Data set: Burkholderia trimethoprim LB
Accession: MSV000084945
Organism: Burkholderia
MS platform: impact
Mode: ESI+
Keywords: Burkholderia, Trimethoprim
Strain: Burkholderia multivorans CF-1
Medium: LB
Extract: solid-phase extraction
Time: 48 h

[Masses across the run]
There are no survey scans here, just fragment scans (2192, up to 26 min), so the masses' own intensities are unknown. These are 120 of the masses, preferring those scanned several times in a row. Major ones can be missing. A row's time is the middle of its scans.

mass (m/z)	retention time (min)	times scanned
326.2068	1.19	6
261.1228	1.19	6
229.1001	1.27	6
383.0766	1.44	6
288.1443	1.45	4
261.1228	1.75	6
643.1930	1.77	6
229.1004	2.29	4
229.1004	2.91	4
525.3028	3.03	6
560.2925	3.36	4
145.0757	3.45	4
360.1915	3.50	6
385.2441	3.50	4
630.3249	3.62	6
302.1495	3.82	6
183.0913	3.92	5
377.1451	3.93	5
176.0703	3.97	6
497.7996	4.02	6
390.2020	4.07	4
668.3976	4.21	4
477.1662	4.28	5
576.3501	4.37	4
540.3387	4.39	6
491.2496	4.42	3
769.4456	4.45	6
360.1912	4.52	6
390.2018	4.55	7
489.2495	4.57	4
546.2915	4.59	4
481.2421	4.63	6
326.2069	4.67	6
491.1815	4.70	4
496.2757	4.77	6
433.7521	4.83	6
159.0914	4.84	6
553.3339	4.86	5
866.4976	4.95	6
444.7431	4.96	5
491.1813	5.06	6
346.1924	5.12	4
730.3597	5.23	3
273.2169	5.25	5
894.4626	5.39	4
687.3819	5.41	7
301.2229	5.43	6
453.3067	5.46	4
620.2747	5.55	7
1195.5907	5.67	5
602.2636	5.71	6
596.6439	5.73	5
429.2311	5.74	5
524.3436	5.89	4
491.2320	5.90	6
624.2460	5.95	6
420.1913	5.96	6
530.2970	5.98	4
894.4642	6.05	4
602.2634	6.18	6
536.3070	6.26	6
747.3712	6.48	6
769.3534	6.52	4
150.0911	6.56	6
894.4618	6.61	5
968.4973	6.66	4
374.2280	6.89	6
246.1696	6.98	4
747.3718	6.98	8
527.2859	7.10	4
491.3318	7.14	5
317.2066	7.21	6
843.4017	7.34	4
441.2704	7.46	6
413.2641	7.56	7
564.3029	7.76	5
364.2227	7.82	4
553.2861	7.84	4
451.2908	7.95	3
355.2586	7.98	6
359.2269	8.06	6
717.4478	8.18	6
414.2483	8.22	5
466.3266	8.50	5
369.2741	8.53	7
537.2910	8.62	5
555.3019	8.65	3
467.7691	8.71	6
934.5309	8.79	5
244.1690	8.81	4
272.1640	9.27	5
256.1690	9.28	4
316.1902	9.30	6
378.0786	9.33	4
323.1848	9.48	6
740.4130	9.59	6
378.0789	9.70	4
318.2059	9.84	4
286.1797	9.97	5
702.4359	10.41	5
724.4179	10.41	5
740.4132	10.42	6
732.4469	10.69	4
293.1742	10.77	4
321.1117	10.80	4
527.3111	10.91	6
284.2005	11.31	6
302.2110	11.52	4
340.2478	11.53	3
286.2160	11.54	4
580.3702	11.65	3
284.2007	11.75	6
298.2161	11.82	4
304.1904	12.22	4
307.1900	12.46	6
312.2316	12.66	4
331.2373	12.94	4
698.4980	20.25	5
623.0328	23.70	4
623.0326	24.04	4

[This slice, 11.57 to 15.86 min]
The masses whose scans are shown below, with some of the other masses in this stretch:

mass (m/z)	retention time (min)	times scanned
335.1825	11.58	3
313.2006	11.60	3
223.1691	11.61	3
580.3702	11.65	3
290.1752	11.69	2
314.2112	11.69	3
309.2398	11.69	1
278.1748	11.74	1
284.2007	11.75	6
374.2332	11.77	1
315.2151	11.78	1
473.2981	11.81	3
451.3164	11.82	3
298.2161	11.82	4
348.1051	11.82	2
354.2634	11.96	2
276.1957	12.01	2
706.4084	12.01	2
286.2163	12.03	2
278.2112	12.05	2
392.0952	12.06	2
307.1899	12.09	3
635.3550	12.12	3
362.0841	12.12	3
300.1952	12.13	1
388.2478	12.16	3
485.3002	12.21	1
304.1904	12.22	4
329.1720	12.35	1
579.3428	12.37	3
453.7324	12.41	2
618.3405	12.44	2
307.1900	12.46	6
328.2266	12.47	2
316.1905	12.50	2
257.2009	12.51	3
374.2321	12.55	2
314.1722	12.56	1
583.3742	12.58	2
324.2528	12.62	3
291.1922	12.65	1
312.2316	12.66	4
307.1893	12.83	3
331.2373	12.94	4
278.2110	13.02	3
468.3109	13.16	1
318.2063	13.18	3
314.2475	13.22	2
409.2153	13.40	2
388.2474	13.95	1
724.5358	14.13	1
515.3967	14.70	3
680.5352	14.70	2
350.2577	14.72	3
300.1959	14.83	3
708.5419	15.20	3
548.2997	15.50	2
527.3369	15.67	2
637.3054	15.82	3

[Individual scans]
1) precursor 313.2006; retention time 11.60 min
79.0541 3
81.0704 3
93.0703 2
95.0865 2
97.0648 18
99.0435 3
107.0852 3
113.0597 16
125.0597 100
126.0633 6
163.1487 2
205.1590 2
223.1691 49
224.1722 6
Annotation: C17H29O5+; most likely C17H28O5 as [M+H]+. No structure assigned.
Assigned peaks:
  m/z 97.0648 C6H9O+
  m/z 113.0597 C6H9O2+
  m/z 125.0597 C7H9O2+ (C10H20O3 lost)
  m/z 223.1691 C14H23O2+ (C3H6O3 lost)

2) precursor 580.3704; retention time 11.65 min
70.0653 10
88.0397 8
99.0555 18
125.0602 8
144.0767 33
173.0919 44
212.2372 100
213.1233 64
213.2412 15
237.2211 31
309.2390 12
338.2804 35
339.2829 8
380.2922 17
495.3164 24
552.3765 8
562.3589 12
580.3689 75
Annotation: Neutral losses: H2O to 562.3589. By mass alone: 173.0919 C7H13N2O3+, 144.0767 C5H10N3O2+, 99.0555 C4H7N2O+, 88.0397 C3H6NO2+, 70.0653 C4H8N+. Ranked ion formulas (unconfirmed): C29H50N5O7+ 0.27.

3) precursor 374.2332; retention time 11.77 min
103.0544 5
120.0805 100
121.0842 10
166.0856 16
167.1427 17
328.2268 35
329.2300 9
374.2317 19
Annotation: C22H32NO4+; most likely C22H31NO4 as [M+H]+. No structure assigned. Class: Carboxylic acids and derivatives.
Assigned peaks:
  m/z 103.0544 C8H7+
  m/z 120.0805 C8H10N+
  m/z 166.0856 C9H12NO2+
  m/z 167.1427 C11H19O+
  m/z 328.2268 C21H30NO2+ (CH2O2 lost)
  m/z 374.2317 precursor

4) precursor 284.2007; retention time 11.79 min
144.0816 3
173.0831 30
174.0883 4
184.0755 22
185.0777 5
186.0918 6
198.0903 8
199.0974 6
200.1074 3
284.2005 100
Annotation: Ranked ion formulas (unconfirmed): C19H26NO+ 0.80. The first would be C19H25NO as [M+H]+. Under C19H26NO+: fragment formulas: 200.1074 C13H14NO+, 198.0903 C13H12NO+, 186.0918 C12H12NO+, 184.0755 C12H10NO+.

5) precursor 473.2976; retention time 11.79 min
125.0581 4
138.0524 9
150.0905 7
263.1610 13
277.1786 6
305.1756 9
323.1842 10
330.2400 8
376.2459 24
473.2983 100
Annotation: C25H42N2NaO5+; most likely C25H42N2O5 as [M+Na]+. No structure assigned.
Assigned peaks:
  m/z 125.0581 C5H10NaO2+
  m/z 138.0524 C5H9NNaO2+
  m/z 150.0905 C9H12NO+
  m/z 263.1610 C14H24NaO3+
  m/z 277.1786 C17H25O3+ (C8H17N2NaO2 lost)
  m/z 323.1842 C18H27O5+ (C7H15N2Na lost)
  m/z 330.2400 C19H33NNaO2+ (C6H9NO3 lost)
  m/z 376.2459 C20H35NNaO4+ (C5H7NO lost)
  m/z 473.2983 precursor

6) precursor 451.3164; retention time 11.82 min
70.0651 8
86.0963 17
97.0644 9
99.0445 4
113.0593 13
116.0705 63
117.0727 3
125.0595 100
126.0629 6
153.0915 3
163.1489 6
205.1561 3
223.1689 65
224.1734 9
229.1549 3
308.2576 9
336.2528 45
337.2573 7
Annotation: Appears at about the same time as scan 5, and the two masses fit one molecule, C25H42N2O5, as [M+Na]+ there and [M+H]+ here. So this ion is probably C25H43N2O5+.
Assigned peaks:
  m/z 70.0651 C4H8N+
  m/z 86.0963 C5H12N+
  m/z 97.0644 C6H9O+
  m/z 99.0445 C5H7O2+
  m/z 113.0593 C6H9O2+
  m/z 116.0705 C5H10NO2+
  m/z 125.0595 C7H9O2+
  m/z 163.1489 C12H19+
  m/z 223.1689 C14H23O2+
  m/z 308.2576 C19H34NO2+ (C6H9NO3 lost)
  m/z 336.2528 C20H34NO3+ (C5H9NO2 lost)

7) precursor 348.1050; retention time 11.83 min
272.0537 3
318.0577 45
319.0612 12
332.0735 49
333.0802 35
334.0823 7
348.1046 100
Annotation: No annotation.

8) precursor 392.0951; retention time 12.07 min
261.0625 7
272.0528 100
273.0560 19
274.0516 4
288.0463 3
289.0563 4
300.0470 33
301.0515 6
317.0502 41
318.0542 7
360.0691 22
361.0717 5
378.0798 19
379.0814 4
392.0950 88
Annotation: Best ion formula, uncertain: C22H18NO4S+.
Assigned peaks:
  m/z 272.0528 C18H10NS+ (C4H8O4 lost)
  m/z 300.0470 C19H10NOS+ (C3H8O3 lost)
  m/z 317.0502 C19H11NO2S+•
  m/z 360.0691 C21H14NO3S+ (CH4O lost)
  m/z 378.0798 C21H16NO4S+ (CH2 lost)
  m/z 392.0950 precursor
Ranked candidates for C22H17NO4S [M+H]+:
  COC(=O)C(C(=O)OC)c1cc2ccccc2cc1-c1nc2ccccc2s1: 9%
  dimethyl 1-dibenzothiophen-3-ylazepine-2,3-dicarboxylate, COC(=O)C1=C(C(=O)OC)N(c2ccc3c(c2)sc2ccccc23)C=CC=C1: 8%
  none of these: 83%

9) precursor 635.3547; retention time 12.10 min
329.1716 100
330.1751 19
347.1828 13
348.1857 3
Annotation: Best ion formula, uncertain: C36H52NaO8+.
Assigned peaks:
  m/z 329.1716 C18H26NaO4+
  m/z 347.1828 C18H28NaO5+

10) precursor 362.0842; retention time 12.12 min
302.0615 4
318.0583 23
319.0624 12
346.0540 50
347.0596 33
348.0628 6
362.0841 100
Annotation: C21H16NO3S+; most likely C21H15NO3S as [M+H]+. No structure assigned.
Assigned peaks:
  m/z 318.0583 C19H12NO2S+ (C2H4O lost)
  m/z 346.0540 C20H12NO3S+ (CH4 lost)
  m/z 362.0841 precursor

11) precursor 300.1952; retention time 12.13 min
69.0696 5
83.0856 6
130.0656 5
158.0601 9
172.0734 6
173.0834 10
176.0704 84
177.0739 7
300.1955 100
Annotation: [M+H]+ of C19H25NO2; best candidate, uncertain: 1-hydroxy-3-methyl-2-[(E)-non-2-enyl]quinolin-4-one, CCCCCCC=CCc1c(C)c(=O)c2ccccc2n1O.
Assigned peaks:
  m/z 69.0696 C5H9+
  m/z 83.0856 C6H11+
  m/z 130.0656 C9H8N+ (C10H18O2 lost)
  m/z 158.0601 C10H8NO+ (C9H18O lost)
  m/z 173.0834 C11H11NO+•
  m/z 176.0704 C10H10NO2+ (C9H16 lost)
  m/z 300.1955 precursor
Ranked candidates for C19H25NO2 [M+H]+:
  1-hydroxy-3-methyl-2-[(E)-non-2-enyl]quinolin-4-one, CCCCCCC=CCc1c(C)c(=O)c2ccccc2n1O: 58%
  none of these: 42%

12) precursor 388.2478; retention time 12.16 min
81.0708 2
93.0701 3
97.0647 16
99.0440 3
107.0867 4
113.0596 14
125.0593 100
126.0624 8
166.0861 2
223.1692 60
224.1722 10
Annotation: Best ion formula, uncertain: C23H34NO4+.
Assigned peaks:
  m/z 97.0647 C6H9O+
  m/z 113.0596 C6H9O2+
  m/z 125.0593 C7H9O2+
  m/z 223.1692 C14H23O2+ (C9H11NO2 lost)

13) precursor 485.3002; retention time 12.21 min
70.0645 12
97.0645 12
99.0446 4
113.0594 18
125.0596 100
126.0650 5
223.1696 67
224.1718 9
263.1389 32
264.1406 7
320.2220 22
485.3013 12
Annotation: Ranked ion formulas (unconfirmed): C28H41N2O5+ 0.79. The first would be C28H40N2O5 as [M+H]+. Under C28H41N2O5+: peaks explained: 320.2220 C19H30NO3+, 263.1389 C14H19N2O3+, 223.1696 C14H23O2+, 125.0596 C7H9O2+, 113.0594 C6H9O2+, 99.0446 C5H7O2+, 97.0645 C6H9O+, 70.0645 C4H8N+.

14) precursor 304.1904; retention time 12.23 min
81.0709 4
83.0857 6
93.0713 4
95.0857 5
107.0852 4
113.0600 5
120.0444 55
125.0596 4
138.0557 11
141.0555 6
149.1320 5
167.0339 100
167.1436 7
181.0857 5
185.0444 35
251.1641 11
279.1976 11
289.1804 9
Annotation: By mass alone: 149.1320 C11H17+, 83.0857 C6H11+.

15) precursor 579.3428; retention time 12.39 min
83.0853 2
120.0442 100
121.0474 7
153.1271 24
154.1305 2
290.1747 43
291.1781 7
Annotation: Best ion formula, uncertain: C34H47N2O6+.
Assigned peaks:
  m/z 120.0442 C7H6NO+
  m/z 153.1271 C10H17O+
  m/z 290.1747 C17H24NO3+

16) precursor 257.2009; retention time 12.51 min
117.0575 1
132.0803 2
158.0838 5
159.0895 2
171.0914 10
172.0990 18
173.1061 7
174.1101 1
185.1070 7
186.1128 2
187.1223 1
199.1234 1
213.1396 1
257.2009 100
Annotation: C17H25N2+; most likely C17H24N2 as [M+H]+. No structure assigned.
Assigned peaks:
  m/z 132.0803 C9H10N+ (C8H15N lost)
  m/z 158.0838 C10H10N2+•
  m/z 171.0914 C11H11N2+ (C6H14 lost)
  m/z 172.0990 C11H12N2+•
  m/z 185.1070 C12H13N2+ (C5H12 lost)
  m/z 187.1223 C12H15N2+ (C5H10 lost)
  m/z 199.1234 C13H15N2+ (C4H10 lost)
  m/z 257.2009 precursor

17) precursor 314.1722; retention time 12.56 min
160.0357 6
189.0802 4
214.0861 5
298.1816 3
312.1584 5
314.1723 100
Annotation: Ion formula C17H25NNaO3+; adduct and structure open. A better scan would help confirm this.

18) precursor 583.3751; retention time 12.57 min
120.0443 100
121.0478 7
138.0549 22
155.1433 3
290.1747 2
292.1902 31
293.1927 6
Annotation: Best ion formula, uncertain: C34H51N2O6+.
Assigned peaks:
  m/z 120.0443 C7H6NO+
  m/z 138.0549 C7H8NO2+
  m/z 292.1902 C17H26NO3+

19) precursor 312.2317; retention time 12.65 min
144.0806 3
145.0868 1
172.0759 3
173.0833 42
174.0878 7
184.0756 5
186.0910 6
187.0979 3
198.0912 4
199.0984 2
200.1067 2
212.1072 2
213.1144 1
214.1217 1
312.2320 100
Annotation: [M+H]+ of C21H29NO; a weak lead is CCCCCCCCC=CCc1[nH]c2ccccc2c(=O)c1C or something close to it. Class: Quinolines and derivatives.
Assigned peaks:
  m/z 144.0806 C10H10N+ (C11H20O lost)
  m/z 172.0759 C11H10NO+ (C10H20 lost)
  m/z 173.0833 C11H11NO+•
  m/z 184.0756 C12H10NO+ (C9H20 lost)
  m/z 186.0910 C12H12NO+ (C9H18 lost)
  m/z 198.0912 C13H12NO+ (C8H18 lost)
  m/z 200.1067 C13H14NO+ (C8H16 lost)
  m/z 312.2320 precursor

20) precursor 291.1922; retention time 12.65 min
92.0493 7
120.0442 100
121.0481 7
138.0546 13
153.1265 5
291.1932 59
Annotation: Not annotated.

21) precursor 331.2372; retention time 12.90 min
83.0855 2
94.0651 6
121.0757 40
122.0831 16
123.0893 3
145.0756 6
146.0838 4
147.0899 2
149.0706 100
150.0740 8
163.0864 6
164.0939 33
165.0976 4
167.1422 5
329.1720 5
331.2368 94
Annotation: Best ion formula, uncertain: C20H31N2O2+.
Assigned peaks:
  m/z 94.0651 C6H8N+
  m/z 121.0757 C7H9N2+
  m/z 122.0831 C7H10N2+•
  m/z 145.0756 C9H9N2+ (C11H22O2 lost)
  m/z 149.0706 C8H9N2O+ (C12H22O lost)
  m/z 163.0864 C9H11N2O+ (C11H20O lost)
  m/z 164.0939 C9H12N2O+•
  m/z 167.1422 C11H19O+ (C9H12N2O lost)
  m/z 331.2368 precursor

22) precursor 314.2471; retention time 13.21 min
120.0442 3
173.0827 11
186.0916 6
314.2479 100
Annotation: [M+H]+ of C21H31NO; a weak lead is 1-methyl-2-undecylquinolin-4-one, CCCCCCCCCCCc1cc(=O)c2ccccc2n1C or something close to it. Class: Quinolines and derivatives.
Assigned peaks:
  m/z 120.0442 C7H6NO+ (C14H26 lost)
  m/z 173.0827 C11H11NO+•
  m/z 186.0916 C12H12NO+ (C9H20 lost)
  m/z 314.2479 precursor
Ranked candidates for C21H31NO [M+H]+:
  1-methyl-2-undecylquinolin-4-one, CCCCCCCCCCCc1cc(=O)c2ccccc2n1C: 19%
  3-methyl-2-undecyl-1H-quinolin-4-one, CCCCCCCCCCCc1[nH]c2ccccc2c(=O)c1C: 4%
  none of these: 77%

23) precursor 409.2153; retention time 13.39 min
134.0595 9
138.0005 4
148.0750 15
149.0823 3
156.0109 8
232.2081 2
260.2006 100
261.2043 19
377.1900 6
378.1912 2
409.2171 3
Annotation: By mass alone: 134.0595 C8H8NO+. Ranked ion formulas (unconfirmed): C21H33N2O4S+ 0.16.

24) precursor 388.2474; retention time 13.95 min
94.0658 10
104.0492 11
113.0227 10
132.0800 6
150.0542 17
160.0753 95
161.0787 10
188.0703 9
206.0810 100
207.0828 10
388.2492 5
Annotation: Ranked ion formulas (unconfirmed): C23H34NO4+ 0.67. Under C23H34NO4+: assigned ions: 206.0810 C11H12NO3+, 188.0703 C11H10NO2+, 160.0753 C10H10NO+, 150.0542 C8H8NO2+, 132.0800 C9H10N+, 113.0227 C5H5O3+, 104.0492 C7H6N+, 94.0658 C6H8N+.

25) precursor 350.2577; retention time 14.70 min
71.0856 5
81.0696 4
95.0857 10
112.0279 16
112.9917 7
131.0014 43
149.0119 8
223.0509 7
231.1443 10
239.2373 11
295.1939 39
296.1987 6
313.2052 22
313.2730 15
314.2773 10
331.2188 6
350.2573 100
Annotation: By mass alone: 95.0857 C7H11+, 81.0696 C6H9+, 71.0856 C5H11+.

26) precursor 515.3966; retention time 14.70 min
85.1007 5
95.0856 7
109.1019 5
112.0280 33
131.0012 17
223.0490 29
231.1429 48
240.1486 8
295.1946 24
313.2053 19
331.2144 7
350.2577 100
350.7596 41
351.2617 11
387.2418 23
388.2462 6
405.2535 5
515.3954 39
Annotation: By mass alone: 95.0856 C7H11+, 85.1007 C6H13+.

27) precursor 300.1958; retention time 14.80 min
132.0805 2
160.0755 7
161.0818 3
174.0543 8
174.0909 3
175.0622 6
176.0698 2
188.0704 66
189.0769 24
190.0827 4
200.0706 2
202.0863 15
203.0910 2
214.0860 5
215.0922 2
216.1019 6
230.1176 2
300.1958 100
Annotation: C19H26NO2+; most likely C19H25NO2 as [M+H]+. No structure assigned. Class: Quinolines and derivatives.
Assigned peaks:
  m/z 160.0755 C10H10NO+ (C9H16O lost)
  m/z 174.0543 C10H8NO2+ (C9H18 lost)
  m/z 174.0909 C11H12NO+ (C8H14O lost)
  m/z 188.0704 C11H10NO2+ (C8H16 lost)
  m/z 202.0863 C12H12NO2+ (C7H14 lost)
  m/z 214.0860 C13H12NO2+ (C6H14 lost)
  m/z 216.1019 C13H14NO2+ (C6H12 lost)
  m/z 300.1958 precursor

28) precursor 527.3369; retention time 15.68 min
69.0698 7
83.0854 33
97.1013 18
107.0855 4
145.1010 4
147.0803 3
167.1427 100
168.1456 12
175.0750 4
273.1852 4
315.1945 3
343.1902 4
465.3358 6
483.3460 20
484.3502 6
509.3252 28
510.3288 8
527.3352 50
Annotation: C32H47O6+; most likely C32H46O6 as [M+H]+. No structure assigned.
Assigned peaks:
  m/z 69.0698 C5H9+
  m/z 83.0854 C6H11+
  m/z 97.1013 C7H13+
  m/z 167.1427 C11H19O+
  m/z 175.0750 C11H11O2+
  m/z 465.3358 C31H45O3+ (CH2O3 lost)
  m/z 483.3460 C31H47O4+ (CO2 lost)
  m/z 509.3252 C32H45O5+ (H2O lost)
  m/z 527.3352 precursor

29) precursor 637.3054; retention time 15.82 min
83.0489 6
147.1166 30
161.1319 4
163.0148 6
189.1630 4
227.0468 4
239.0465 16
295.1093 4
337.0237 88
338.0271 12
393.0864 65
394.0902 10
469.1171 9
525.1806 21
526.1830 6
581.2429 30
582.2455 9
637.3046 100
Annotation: Best ion formula, uncertain: C33H51O8P2+.
Assigned peaks:
  m/z 83.0489 C5H7O+
  m/z 147.1166 C11H15+
  m/z 161.1319 C12H17+
  m/z 163.0148 C5H8O4P+
  m/z 189.1630 C14H21+
  m/z 227.0468 C10H12O4P+
  m/z 239.0465 C11H12O4P+
  m/z 295.1093 C15H20O4P+
  m/z 337.0237 C11H15O8P2+
  m/z 393.0864 C15H23O8P2+
  m/z 469.1171 C21H27O8P2+ (C12H24 lost)
  m/z 525.1806 C25H35O8P2+ (C8H16 lost)
  m/z 581.2429 C29H43O8P2+ (C4H8 lost)
  m/z 637.3046 precursor
Ranked candidates for C33H50O8P2 [M+H]+:
  CC(C)(C)c1ccc(OP2(=O)OCC3(CO2)COP(=O)(Oc2ccc(C(C)(C)C)cc2C(C)(C)C)OC3)c(C(C)(C)C)c1: 47%
  none of these: 53%

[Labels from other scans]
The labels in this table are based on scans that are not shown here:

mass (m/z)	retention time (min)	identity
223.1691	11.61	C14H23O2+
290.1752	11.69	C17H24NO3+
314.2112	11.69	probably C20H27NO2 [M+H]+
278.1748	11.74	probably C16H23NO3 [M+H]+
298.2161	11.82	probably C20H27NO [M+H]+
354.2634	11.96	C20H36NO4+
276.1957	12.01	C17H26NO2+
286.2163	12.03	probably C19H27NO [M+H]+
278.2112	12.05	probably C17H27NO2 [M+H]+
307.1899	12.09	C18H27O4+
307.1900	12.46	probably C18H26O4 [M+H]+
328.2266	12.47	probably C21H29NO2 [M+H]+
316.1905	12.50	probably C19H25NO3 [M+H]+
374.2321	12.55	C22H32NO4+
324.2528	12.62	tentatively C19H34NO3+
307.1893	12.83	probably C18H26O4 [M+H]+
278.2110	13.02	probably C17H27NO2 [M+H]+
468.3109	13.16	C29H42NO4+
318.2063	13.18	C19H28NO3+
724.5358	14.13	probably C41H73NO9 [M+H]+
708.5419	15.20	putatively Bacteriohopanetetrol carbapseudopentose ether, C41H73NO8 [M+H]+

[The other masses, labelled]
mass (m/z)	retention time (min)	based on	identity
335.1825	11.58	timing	probably [M+Na]+ of the molecule that gives 313.2006 (C17H28O5)
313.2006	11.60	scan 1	probably C17H28O5 [M+H]+
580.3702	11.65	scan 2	not assigned
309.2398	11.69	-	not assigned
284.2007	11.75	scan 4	not assigned
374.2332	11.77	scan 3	probably C22H31NO4 [M+H]+
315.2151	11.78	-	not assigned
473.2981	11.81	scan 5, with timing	probably [M+Na]+ of the molecule that gives 451.3164 (C25H42N2O5)
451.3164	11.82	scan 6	probably C25H42N2O5 [M+H]+
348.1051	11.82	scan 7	not assigned
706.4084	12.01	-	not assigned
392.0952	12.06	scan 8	tentatively C22H18NO4S+
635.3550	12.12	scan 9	tentatively C36H52NaO8+
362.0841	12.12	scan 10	probably C21H15NO3S [M+H]+
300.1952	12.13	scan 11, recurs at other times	tentatively 1-hydroxy-3-methyl-2-[(E)-non-2-enyl]quinolin-4-one, C19H25NO2 [M+H]+ (perhaps background, or a peak's tail)
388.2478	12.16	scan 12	tentatively C23H34NO4+
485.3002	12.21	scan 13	not assigned
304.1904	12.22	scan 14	not assigned
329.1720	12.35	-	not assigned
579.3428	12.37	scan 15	tentatively C34H47N2O6+
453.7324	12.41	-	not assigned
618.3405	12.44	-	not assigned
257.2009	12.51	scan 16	probably C17H24N2 [M+H]+
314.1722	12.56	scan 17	probably C17H25NNaO3+
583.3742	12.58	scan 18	tentatively C34H51N2O6+
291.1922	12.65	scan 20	not assigned
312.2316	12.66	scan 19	tentatively CCCCCCCCC=CCc1[nH]c2ccccc2c(=O)c1C or an isomer, C21H29NO [M+H]+
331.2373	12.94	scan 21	tentatively C20H31N2O2+
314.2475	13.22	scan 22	tentatively 1-methyl-2-undecylquinolin-4-one or an isomer, C21H31NO [M+H]+
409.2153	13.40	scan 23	not assigned
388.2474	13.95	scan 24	not assigned
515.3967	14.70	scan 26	not assigned
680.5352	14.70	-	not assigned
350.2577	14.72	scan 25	not assigned
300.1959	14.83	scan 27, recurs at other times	probably C19H25NO2 [M+H]+ (perhaps background, or a peak's tail)
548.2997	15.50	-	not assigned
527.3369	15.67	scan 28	probably C32H46O6 [M+H]+
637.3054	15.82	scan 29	tentatively C33H51O8P2+

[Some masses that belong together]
- At 11.60 min, 2 masses probably come from one molecule, C17H28O5: 313.2006 [M+H]+ and 335.1825 [M+Na]+.
- At 11.82 min, 2 masses probably come from one molecule, C25H42N2O5: 451.3164 [M+H]+ and 473.2981 [M+Na]+.